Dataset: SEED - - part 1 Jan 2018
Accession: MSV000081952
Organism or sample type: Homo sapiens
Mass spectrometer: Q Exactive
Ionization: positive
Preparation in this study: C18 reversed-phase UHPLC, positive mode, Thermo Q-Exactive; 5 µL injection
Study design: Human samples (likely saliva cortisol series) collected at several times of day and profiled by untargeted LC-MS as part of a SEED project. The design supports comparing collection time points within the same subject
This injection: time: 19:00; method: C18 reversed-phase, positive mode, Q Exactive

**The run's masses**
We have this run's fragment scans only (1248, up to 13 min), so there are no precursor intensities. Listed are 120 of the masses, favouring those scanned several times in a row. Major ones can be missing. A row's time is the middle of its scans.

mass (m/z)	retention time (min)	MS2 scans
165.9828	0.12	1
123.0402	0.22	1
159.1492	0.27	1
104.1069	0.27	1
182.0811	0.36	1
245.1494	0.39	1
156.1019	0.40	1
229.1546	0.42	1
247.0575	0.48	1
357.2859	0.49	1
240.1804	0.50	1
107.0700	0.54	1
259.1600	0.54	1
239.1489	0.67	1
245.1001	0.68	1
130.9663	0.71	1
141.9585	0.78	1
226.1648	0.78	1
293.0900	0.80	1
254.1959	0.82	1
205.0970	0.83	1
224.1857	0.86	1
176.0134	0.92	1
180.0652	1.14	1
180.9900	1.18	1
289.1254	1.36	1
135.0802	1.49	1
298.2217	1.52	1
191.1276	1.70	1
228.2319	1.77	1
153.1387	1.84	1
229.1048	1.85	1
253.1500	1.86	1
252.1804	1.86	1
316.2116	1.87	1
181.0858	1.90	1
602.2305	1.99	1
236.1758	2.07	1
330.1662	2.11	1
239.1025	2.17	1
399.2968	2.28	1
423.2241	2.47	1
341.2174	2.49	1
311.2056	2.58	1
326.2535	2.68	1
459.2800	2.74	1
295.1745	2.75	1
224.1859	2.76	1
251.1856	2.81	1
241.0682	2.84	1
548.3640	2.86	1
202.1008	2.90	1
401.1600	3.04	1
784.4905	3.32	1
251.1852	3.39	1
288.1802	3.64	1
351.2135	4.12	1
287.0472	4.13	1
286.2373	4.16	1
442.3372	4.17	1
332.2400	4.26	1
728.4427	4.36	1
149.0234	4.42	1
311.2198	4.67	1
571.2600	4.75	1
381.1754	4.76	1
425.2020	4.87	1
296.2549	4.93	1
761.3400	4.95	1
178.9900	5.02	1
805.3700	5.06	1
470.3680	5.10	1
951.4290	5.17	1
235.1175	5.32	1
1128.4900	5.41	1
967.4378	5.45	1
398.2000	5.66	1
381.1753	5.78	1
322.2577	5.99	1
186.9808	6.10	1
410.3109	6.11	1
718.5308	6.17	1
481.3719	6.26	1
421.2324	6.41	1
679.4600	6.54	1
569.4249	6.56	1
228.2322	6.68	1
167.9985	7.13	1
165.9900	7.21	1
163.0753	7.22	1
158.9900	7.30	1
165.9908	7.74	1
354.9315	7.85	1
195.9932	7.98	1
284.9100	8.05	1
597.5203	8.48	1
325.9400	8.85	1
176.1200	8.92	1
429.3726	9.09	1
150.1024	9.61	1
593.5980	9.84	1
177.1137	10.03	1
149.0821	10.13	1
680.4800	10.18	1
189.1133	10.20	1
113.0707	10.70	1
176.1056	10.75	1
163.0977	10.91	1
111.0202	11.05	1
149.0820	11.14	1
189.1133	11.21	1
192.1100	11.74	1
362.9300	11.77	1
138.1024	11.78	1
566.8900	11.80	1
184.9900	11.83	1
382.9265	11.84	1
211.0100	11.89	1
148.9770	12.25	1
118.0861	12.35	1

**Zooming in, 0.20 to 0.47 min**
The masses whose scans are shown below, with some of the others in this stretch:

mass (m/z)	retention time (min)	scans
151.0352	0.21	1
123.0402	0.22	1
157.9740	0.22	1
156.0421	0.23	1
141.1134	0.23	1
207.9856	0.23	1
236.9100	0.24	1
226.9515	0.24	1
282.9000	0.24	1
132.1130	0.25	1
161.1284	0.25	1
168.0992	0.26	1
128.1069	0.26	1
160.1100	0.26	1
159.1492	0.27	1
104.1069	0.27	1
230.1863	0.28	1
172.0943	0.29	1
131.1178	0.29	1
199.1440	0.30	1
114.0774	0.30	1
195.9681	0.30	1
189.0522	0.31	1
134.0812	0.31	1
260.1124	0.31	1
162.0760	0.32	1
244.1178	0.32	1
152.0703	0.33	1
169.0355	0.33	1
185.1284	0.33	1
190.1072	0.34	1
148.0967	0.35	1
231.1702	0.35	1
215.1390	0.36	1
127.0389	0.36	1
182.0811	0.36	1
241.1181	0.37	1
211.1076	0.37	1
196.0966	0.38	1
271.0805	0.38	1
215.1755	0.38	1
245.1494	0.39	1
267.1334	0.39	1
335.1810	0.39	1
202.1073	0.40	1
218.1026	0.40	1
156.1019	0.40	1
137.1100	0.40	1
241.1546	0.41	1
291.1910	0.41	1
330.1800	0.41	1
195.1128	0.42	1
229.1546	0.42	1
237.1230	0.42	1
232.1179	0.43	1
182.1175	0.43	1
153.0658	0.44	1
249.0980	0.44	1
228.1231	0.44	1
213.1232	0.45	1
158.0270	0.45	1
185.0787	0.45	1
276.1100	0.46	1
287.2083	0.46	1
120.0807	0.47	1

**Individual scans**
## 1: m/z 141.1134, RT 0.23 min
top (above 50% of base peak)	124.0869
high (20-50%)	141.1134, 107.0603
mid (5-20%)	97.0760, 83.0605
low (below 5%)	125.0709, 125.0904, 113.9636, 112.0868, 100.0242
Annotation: Ion C6H13N4+, likely [M+H]+ of C6H12N4; structure open.
Peak assignments:
83.0605: C4H7N2+ loss of C2H6N2
97.0760: C5H9N2+ loss of CH4N2
124.0869: C6H10N3+ loss of NH3
141.1134: C6H13N4+ precursor
Possible structures for C6H12N4 [M+H]+ (probability):
cyclohexa-1,3-diene-1,2,4,5-tetramine, NC1=CC(N)=C(N)CC1N: 0.13
other: 0.87

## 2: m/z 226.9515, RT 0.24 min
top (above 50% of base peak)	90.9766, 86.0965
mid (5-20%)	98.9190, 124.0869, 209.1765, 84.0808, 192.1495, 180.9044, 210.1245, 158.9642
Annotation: Likely salt cluster ion.

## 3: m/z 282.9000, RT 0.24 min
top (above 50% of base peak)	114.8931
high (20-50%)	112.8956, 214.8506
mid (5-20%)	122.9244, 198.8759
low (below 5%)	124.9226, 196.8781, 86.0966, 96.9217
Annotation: Likely inorganic or metal-containing ion.

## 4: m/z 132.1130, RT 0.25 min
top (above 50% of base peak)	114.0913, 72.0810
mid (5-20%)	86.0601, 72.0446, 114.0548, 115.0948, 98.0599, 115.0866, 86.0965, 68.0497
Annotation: Ion C5H14N3O+, likely [M+H]+ of C5H13N3O; structure open. Much of the strong signal is not assigned to this ion.

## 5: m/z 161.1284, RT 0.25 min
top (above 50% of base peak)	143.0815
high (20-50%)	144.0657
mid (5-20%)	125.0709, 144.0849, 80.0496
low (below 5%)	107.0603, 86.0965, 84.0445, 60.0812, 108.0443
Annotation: Tentative composition C7H17N2O2+. Much of the strong signal is not assigned to this ion.

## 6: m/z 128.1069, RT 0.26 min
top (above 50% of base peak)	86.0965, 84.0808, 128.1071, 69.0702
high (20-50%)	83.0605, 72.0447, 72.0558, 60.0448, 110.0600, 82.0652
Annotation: Ion formula C7H14NO+; adduct and structure open.
Peak assignments:
60.0448: C2H6NO+ loss of C5H8
69.0702: C5H9+ loss of C2H5NO
72.0447: C3H6NO+ loss of C4H8
82.0652: C5H8N+ loss of C2H6O
84.0808: C5H10N+ loss of C2H4O
86.0965: C5H12N+ loss of C2H2O
128.1071: C7H14NO+ precursor

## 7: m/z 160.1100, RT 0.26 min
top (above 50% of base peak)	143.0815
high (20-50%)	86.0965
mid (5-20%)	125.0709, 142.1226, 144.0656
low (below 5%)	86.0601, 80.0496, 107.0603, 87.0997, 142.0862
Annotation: By mass alone: 143.0815 C6H11N2O2+, 86.0965 C5H12N+. Often a marker: 86.0965 (leucine or isoleucine immonium); isomers are possible.

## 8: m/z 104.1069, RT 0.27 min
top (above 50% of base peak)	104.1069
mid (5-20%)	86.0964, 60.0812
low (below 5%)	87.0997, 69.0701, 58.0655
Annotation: Ion formula C5H14NO+; adduct and structure open.
Peak assignments:
58.0655: C3H8N+ loss of C2H6O
60.0812: C3H10N+ loss of C2H4O
69.0701: C5H9+ loss of H2O + NH3
86.0964: C5H12N+ loss of H2O
104.1069: C5H14NO+ precursor

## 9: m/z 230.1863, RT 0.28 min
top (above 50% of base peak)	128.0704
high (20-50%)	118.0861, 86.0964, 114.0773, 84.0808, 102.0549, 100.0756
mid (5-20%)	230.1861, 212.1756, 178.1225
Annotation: Ion formula C11H24N3O2+; adduct and structure open.
Peak assignments:
84.0808: C5H10N+
86.0964: C5H12N+
100.0756: C5H10NO+
102.0549: C4H8NO2+
118.0861: C5H12NO2+
128.0704: C6H10NO2+
212.1756: C11H22N3O+ loss of H2O
230.1861: C11H24N3O2+ precursor

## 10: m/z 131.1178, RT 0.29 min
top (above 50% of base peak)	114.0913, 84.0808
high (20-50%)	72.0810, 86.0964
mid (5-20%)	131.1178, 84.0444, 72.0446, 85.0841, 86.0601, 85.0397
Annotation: Ion formula C6H15N2O+; adduct and structure open. A better scan would help confirm this.
Peak assignments:
72.0446: C3H6NO+ loss of C3H9N
72.0810: C4H10N+ loss of C2H5NO
84.0808: C5H10N+ loss of CH5NO
86.0601: C4H8NO+ loss of C2H7N
86.0964: C5H12N+ loss of CH3NO
114.0913: C6H12NO+ loss of NH3
131.1178: C6H15N2O+ precursor
Possible structures for C6H14N2O [M+H]+ (probability):
N-acetylputrescine, CC(=O)NCCCCN: 0.16
N-(5-aminopentyl)formamide, NCCCCCNC=O: 0.03
other: 0.81

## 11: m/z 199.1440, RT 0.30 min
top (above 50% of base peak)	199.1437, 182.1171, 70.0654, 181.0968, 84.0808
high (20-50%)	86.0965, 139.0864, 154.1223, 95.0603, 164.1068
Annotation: Ion formula C10H19N2O2+; adduct and structure open.
Peak assignments:
70.0654: C4H8N+
84.0808: C5H10N+
86.0965: C5H12N+
95.0603: C5H7N2+
139.0864: C7H11N2O+ loss of C3H8O
154.1223: C9H16NO+ loss of CH3NO
164.1068: C10H14NO+ loss of H2O + NH3
182.1171: C10H16NO2+ loss of NH3
199.1437: C10H19N2O2+ precursor

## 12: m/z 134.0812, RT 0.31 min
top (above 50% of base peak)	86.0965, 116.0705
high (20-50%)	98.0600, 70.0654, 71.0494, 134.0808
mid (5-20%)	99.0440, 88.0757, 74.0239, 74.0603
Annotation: Ion C5H12NO3+, likely [M+H]+ of C5H11NO3; structure open. Class: Carboxylic acids and derivatives.
Peak assignments:
70.0654: C4H8N+ loss of CH2O2 + H2O
71.0494: C4H7O+ loss of CH5NO2
74.0239: C2H4NO2+ loss of C3H8O
74.0603: C3H8NO+ loss of C2H4O2
88.0757: C4H10NO+ loss of CH2O2
98.0600: C5H8NO+ loss of 2 H2O
99.0440: C5H7O2+ loss of H2O + NH3
116.0705: C5H10NO2+ loss of H2O
134.0808: C5H12NO3+ precursor
Possible structures for C5H11NO3 [M+H]+ (probability):
5-amino-3-hydroxypentanoic acid, NCCC(O)CC(=O)O: 0.17
4-amino-4-hydroxy-3-methylbutanoic acid, CC(CC(=O)O)C(N)O: 0.05
other: 0.78

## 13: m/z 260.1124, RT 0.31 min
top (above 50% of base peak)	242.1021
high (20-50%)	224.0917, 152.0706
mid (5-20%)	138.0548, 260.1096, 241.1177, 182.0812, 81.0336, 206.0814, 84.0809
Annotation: Ion C11H18NO6+, likely [M+H]+ of C11H17NO6; structure open.
Peak assignments:
81.0336: C5H5O+
84.0809: C5H10N+
138.0548: C7H8NO2+
152.0706: C8H10NO2+
182.0812: C9H12NO3+ loss of C2H6O3
206.0814: C11H12NO3+ loss of 3 H2O
224.0917: C11H14NO4+ loss of 2 H2O
242.1021: C11H16NO5+ loss of H2O

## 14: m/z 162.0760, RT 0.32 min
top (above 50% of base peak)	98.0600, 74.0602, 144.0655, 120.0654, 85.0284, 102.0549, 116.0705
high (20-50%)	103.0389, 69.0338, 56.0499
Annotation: Ion C6H12NO4+, likely [M+H]+ of C6H11NO4; structure open.
Peak assignments:
56.0499: C3H6N+
69.0338: C4H5O+ loss of C2H7NO3
74.0602: C3H8NO+ loss of C3H4O3
85.0284: C4H5O2+ loss of C2H7NO2
98.0600: C5H8NO+ loss of CH2O2 + H2O
102.0549: C4H8NO2+ loss of C2H4O2
103.0389: C4H7O3+ loss of C2H5NO
116.0705: C5H10NO2+ loss of CH2O2
120.0654: C4H10NO3+ loss of C2H2O
144.0655: C6H10NO3+ loss of H2O
Possible structures for C6H11NO4 [M+H]+ (probability):
N-acetyl-threonine, CC(=O)NC(C(=O)O)C(C)O: 0.20
2-acetamido-4-hydroxybutanoic acid, CC(=O)NC(CCO)C(=O)O: 0.04
other: 0.76

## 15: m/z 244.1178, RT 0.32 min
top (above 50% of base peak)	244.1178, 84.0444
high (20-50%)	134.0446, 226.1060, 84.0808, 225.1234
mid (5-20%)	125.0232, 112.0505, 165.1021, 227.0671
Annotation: Tentative composition C11H18NO5+.
Peak assignments:
84.0444: C4H6NO+
84.0808: C5H10N+
125.0232: C6H5O3+
134.0446: C4H8NO4+
244.1178: C11H18NO5+ precursor

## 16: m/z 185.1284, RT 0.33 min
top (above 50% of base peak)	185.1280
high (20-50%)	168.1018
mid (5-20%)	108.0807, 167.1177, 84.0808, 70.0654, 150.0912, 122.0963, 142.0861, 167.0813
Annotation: Ion formula C9H17N2O2+; adduct and structure open.
Peak assignments:
70.0654: C4H8N+
84.0808: C5H10N+
108.0807: C7H10N+ loss of C2H7NO2
122.0963: C8H12N+ loss of CH5NO2
142.0861: C7H12NO2+ loss of C2H5N
150.0912: C9H12NO+ loss of H2O + NH3
167.1177: C9H15N2O+ loss of H2O
168.1018: C9H14NO2+ loss of NH3
185.1280: C9H17N2O2+ precursor

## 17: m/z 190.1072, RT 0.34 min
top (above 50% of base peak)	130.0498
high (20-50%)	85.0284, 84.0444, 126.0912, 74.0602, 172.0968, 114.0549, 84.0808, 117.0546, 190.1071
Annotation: Mass differences fit H2O to 172.0968, CH2O2 + H2O to 126.0912. By mass alone: 130.0498 C5H8NO3+, 117.0546 C5H9O3+, 114.0549 C5H8NO2+, 85.0284 C4H5O2+, 84.0808 C5H10N+, 84.0444 C4H6NO+, 74.0602 C3H8NO+. Often a marker: 84.0808 (lysine or pipecolate immonium), 84.0444 (glutamate or glutamine fragment); isomers are possible.

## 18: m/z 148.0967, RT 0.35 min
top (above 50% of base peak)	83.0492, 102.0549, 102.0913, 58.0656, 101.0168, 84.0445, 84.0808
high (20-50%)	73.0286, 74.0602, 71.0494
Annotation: Ion formula C6H14NO3+; adduct and structure open. Class: Carboxylic acids and derivatives.
Peak assignments:
58.0656: C3H8N+ loss of C3H6O3
71.0494: C4H7O+ loss of C2H7NO2
73.0286: C3H5O2+ loss of C3H9NO
74.0602: C3H8NO+ loss of C3H6O2
83.0492: C5H7O+
84.0445: C4H6NO+
84.0808: C5H10N+ loss of CH2O2 + H2O
102.0549: C4H8NO2+ loss of C2H6O
102.0913: C5H12NO+ loss of CH2O2

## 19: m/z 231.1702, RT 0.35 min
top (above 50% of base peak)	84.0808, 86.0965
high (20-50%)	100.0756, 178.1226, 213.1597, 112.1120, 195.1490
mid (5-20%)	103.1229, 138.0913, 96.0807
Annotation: Ion C11H23N2O3+, likely [M+H]+ of C11H22N2O3; structure open.
Peak assignments:
84.0808: C5H10N+
86.0965: C5H12N+
96.0807: C6H10N+
100.0756: C5H10NO+
103.1229: C5H15N2+
112.1120: C7H14N+
138.0913: C8H12NO+
178.1226: C11H16NO+ loss of 2 H2O + NH3
195.1490: C11H19N2O+ loss of 2 H2O
213.1597: C11H21N2O2+ loss of H2O

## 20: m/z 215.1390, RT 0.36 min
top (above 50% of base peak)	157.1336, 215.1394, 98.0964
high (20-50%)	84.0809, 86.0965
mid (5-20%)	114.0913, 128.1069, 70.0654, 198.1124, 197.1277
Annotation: Ion C10H19N2O3+, likely [M+H]+ of C10H18N2O3; structure open.
Peak assignments:
70.0654: C4H8N+
84.0809: C5H10N+
86.0965: C5H12N+
98.0964: C6H12N+
114.0913: C6H12NO+
128.1069: C7H14NO+ loss of C3H5NO2
157.1336: C8H17N2O+ loss of C2H2O2
197.1277: C10H17N2O2+ loss of H2O
198.1124: C10H16NO3+ loss of NH3
215.1394: C10H19N2O3+ precursor

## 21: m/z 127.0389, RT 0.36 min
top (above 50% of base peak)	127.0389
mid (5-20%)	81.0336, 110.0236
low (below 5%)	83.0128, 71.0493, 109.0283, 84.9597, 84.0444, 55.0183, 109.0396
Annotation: Ion formula C6H7O3+; adduct and structure open. Class: Pyrans.
Peak assignments:
55.0183: C3H3O+ loss of C3H4O2
71.0493: C4H7O+ loss of C2O2
81.0336: C5H5O+ loss of CH2O2
83.0128: C4H3O2+ loss of C2H4O
109.0283: C6H5O2+ loss of H2O
127.0389: C6H7O3+ precursor

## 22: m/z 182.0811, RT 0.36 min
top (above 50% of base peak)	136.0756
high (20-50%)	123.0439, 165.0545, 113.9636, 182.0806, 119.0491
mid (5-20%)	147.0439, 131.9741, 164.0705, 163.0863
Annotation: Ion formula C9H12NO3+; adduct and structure open.
Peak assignments:
119.0491: C8H7O+ loss of CH5NO2
123.0439: C7H7O2+ loss of C2H5NO
136.0756: C8H10NO+ loss of CH2O2
147.0439: C9H7O2+ loss of H2O + NH3
164.0705: C9H10NO2+ loss of H2O
165.0545: C9H9O3+ loss of NH3
182.0806: C9H12NO3+ precursor

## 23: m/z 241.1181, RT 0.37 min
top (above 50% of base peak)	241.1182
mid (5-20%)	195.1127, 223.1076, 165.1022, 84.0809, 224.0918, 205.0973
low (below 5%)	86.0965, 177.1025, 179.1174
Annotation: Ion formula C11H17N2O4+; adduct and structure open.
Peak assignments:
84.0809: C5H10N+
86.0965: C5H12N+
165.1022: C9H13N2O+ loss of C2H4O3
177.1025: C10H13N2O+ loss of CH2O2 + H2O
179.1174: C10H15N2O+ loss of CH2O3
195.1127: C10H15N2O2+ loss of CH2O2
205.0973: C11H13N2O2+ loss of 2 H2O
223.1076: C11H15N2O3+ loss of H2O
224.0918: C11H14NO4+ loss of NH3
241.1182: C11H17N2O4+ precursor

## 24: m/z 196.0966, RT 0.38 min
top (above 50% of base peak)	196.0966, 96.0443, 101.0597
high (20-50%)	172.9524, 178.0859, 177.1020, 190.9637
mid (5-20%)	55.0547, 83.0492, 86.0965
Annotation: Ion formula C10H14NO3+; adduct and structure open.
Peak assignments:
55.0547: C4H7+
83.0492: C5H7O+
96.0443: C5H6NO+
101.0597: C5H9O2+ loss of C5H5NO
178.0859: C10H12NO2+ loss of H2O
196.0966: C10H14NO3+ precursor

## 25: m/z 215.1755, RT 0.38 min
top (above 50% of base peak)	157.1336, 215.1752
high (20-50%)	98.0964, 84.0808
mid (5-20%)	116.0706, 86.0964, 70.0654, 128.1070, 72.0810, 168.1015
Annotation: Ion C11H23N2O2+, likely [M+H]+ of C11H22N2O2; structure open.
Peak assignments:
70.0654: C4H8N+
72.0810: C4H10N+
84.0808: C5H10N+
86.0964: C5H12N+
98.0964: C6H12N+
116.0706: C5H10NO2+ loss of C6H13N
128.1070: C7H14NO+ loss of C4H9NO
157.1336: C8H17N2O+ loss of C3H6O
215.1752: C11H23N2O2+ precursor

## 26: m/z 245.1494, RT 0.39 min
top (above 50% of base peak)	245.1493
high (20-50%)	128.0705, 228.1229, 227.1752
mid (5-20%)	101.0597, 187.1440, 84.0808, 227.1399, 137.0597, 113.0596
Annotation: Ion formula C11H21N2O4+; adduct and structure open.
Peak assignments:
84.0808: C5H10N+
101.0597: C5H9O2+
113.0596: C6H9O2+
128.0705: C6H10NO2+
137.0597: C8H9O2+
187.1440: C9H19N2O2+ loss of C2H2O2
227.1399: C11H19N2O3+ loss of H2O
228.1229: C11H18NO4+ loss of NH3
245.1493: C11H21N2O4+ precursor

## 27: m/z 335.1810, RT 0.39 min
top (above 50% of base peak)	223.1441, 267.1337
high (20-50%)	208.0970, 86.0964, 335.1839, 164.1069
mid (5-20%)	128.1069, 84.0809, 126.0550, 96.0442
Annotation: Tentative formulas, best first: C14H27N2O7+ 0.61. If C14H27N2O7+: assigned ions: 267.1337 C13H19N2O4+, 223.1441 C12H19N2O2+, 208.0970 C11H14NO3+, 164.1069 C10H14NO+, 128.1069 C7H14NO+, 126.0550 C6H8NO2+, 96.0442 C5H6NO+, 86.0964 C5H12N+, 84.0809 C5H10N+.

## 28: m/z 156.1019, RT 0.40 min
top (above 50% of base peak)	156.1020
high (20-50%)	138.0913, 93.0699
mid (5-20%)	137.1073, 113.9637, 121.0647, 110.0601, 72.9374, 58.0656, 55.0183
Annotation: Ion formula C8H14NO2+; adduct and structure open.
Peak assignments:
55.0183: C3H3O+
58.0656: C3H8N+ loss of C5H6O2
93.0699: C7H9+ loss of CH5NO2
110.0601: C6H8NO+ loss of C2H6O
121.0647: C8H9O+ loss of H2O + NH3
138.0913: C8H12NO+ loss of H2O
156.1020: C8H14NO2+ precursor

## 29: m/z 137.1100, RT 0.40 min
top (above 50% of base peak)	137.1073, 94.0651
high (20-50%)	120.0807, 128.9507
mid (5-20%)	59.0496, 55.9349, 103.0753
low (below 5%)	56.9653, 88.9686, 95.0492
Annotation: No annotation.

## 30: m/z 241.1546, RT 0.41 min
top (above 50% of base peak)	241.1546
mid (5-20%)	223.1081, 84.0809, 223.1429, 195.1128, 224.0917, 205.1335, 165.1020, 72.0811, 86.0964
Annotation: Tentative composition C12H21N2O3+.
Peak assignments:
72.0811: C4H10N+
84.0809: C5H10N+
86.0964: C5H12N+
165.1020: C9H13N2O+ loss of C3H8O2
195.1128: C10H15N2O2+ loss of C2H6O
205.1335: C12H17N2O+ loss of 2 H2O
241.1546: C12H21N2O3+ precursor

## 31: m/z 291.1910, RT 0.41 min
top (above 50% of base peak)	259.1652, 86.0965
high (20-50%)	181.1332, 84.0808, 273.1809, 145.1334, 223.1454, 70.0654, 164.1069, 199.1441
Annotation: Ion C13H27N2O5+, likely [M+H]+ of C13H26N2O5; structure open.
Peak assignments:
70.0654: C4H8N+
84.0808: C5H10N+
86.0965: C5H12N+
145.1334: C7H17N2O+
164.1069: C10H14NO+
181.1332: C10H17N2O+
199.1441: C10H19N2O2+ loss of C3H8O3
223.1454: C12H19N2O2+
259.1652: C12H23N2O4+ loss of CH4O
273.1809: C13H25N2O4+ loss of H2O

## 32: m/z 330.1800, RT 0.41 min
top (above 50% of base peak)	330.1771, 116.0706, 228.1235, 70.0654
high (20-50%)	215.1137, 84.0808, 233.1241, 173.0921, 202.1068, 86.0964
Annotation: By mass alone: 173.0921 C7H13N2O3+, 116.0706 C5H10NO2+, 86.0964 C5H12N+, 84.0808 C5H10N+, 70.0654 C4H8N+. Often a marker: 86.0964 (leucine or isoleucine immonium), 84.0808 (lysine or pipecolate immonium), 70.0654 (proline immonium); isomers are possible.

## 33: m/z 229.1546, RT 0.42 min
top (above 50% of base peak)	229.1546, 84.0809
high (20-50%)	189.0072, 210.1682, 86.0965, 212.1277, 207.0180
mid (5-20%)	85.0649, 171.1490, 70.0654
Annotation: Ion formula C11H21N2O3+; adduct and structure open.
Peak assignments:
70.0654: C4H8N+
84.0809: C5H10N+
85.0649: C5H9O+
86.0965: C5H12N+
171.1490: C9H19N2O+ loss of C2H2O2
212.1277: C11H18NO3+ loss of NH3
229.1546: C11H21N2O3+ precursor

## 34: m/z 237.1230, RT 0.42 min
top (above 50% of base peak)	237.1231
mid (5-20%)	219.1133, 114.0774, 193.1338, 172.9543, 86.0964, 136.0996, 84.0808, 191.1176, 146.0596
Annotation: Ion formula C12H17N2O3+; adduct and structure open.
Peak assignments:
84.0808: C5H10N+
86.0964: C5H12N+
136.0996: C8H12N2+•
146.0596: C9H8NO+ loss of C3H9NO2
191.1176: C11H15N2O+ loss of CH2O2
193.1338: C11H17N2O+ loss of CO2
219.1133: C12H15N2O2+ loss of H2O
237.1231: C12H17N2O3+ precursor

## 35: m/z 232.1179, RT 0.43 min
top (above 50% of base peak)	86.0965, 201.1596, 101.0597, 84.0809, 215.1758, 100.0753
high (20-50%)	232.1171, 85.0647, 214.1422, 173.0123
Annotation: Ion formula C10H18NO5+; adduct and structure open.
Peak assignments:
84.0809: C5H10N+
85.0647: C5H9O+
86.0965: C5H12N+
100.0753: C5H10NO+
101.0597: C5H9O2+
232.1171: C10H18NO5+ precursor

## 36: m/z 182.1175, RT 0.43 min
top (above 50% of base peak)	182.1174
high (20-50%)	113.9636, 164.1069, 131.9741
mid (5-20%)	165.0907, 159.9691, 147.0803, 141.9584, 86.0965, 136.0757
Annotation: Ion C10H16NO2+, likely [M+H]+ of C10H15NO2; structure open.

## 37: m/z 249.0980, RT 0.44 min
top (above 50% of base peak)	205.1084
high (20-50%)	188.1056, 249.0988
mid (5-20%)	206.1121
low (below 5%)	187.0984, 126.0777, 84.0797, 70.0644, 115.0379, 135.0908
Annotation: C11H13N4O3+ fits the precursor's mass; [M+H]+ of C11H12N4O3. Structure not assigned.
Peak assignments:
188.1056: C10H12N4+•
205.1084: C10H13N4O+ loss of CO2
249.0988: C11H13N4O3+ precursor

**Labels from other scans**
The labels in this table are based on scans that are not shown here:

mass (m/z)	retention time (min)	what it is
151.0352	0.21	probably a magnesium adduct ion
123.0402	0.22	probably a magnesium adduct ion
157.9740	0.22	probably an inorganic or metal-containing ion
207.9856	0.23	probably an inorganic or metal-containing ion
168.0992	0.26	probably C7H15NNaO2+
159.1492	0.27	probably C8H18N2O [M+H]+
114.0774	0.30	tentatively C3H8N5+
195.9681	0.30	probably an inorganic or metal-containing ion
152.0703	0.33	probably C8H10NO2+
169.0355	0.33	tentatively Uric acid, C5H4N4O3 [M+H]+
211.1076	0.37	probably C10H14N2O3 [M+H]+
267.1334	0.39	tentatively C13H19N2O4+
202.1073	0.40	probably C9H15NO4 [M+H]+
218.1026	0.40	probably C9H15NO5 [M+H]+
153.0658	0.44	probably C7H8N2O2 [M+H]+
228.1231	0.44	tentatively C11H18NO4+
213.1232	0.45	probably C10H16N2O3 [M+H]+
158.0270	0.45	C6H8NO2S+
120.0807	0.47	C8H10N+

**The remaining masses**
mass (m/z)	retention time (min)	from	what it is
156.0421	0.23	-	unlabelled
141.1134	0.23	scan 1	probably C6H12N4 [M+H]+
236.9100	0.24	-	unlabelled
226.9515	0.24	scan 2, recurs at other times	probably a salt cluster ion (perhaps background, or a peak's tail)
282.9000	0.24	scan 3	probably an inorganic or metal-containing ion
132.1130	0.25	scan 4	probably C5H13N3O [M+H]+ (the spectrum may be mixed)
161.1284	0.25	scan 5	tentatively C7H17N2O2+ (the spectrum may be mixed)
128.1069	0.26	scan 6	C7H14NO+
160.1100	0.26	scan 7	unlabelled
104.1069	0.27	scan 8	C5H14NO+
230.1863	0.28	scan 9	C11H24N3O2+
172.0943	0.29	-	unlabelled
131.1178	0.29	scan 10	probably C6H15N2O+
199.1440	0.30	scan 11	C10H19N2O2+
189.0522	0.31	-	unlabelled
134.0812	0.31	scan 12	probably C5H11NO3 [M+H]+
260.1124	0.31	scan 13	probably C11H17NO6 [M+H]+
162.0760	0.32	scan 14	probably C6H11NO4 [M+H]+
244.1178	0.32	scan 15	tentatively C11H18NO5+
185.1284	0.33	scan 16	C9H17N2O2+
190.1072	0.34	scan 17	unlabelled
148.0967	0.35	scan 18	C6H14NO3+
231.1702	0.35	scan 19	probably C11H22N2O3 [M+H]+
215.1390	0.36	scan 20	probably C10H18N2O3 [M+H]+
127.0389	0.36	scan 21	C6H7O3+
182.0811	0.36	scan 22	C9H12NO3+
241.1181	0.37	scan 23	C11H17N2O4+
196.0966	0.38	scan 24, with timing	probably [M+H-NH3]+ of the molecule that gives 213.1232 (C10H16N2O3)
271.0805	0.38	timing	probably [M+Na]+ of the molecule that gives 249.0980 (C11H12N4O3)
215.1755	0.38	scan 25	probably C11H22N2O2 [M+H]+
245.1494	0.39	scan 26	C11H21N2O4+
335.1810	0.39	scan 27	unlabelled
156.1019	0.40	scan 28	C8H14NO2+
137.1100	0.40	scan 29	unlabelled
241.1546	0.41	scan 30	tentatively C12H21N2O3+
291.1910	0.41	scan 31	probably C13H26N2O5 [M+H]+
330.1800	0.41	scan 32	unlabelled
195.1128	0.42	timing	probably [M+H-H2O]+ of the molecule that gives 213.1232 (C10H16N2O3)
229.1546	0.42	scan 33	C11H21N2O3+
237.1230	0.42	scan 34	C12H17N2O3+
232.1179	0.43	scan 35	C10H18NO5+
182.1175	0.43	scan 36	probably C10H15NO2 [M+H]+
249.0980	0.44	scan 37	probably C11H12N4O3 [M+H]+
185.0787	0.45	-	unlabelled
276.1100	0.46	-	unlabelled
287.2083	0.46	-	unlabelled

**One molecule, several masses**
- At 0.44 min, 2 masses probably come from one molecule, C11H12N4O3: 249.0980 [M+H]+ and 271.0805 [M+Na]+.
- At 0.45 min, 3 masses probably come from one molecule, C10H16N2O3: 213.1232 [M+H]+, 195.1128 [M+H-H2O]+ and 196.0966 [M+H-NH3]+.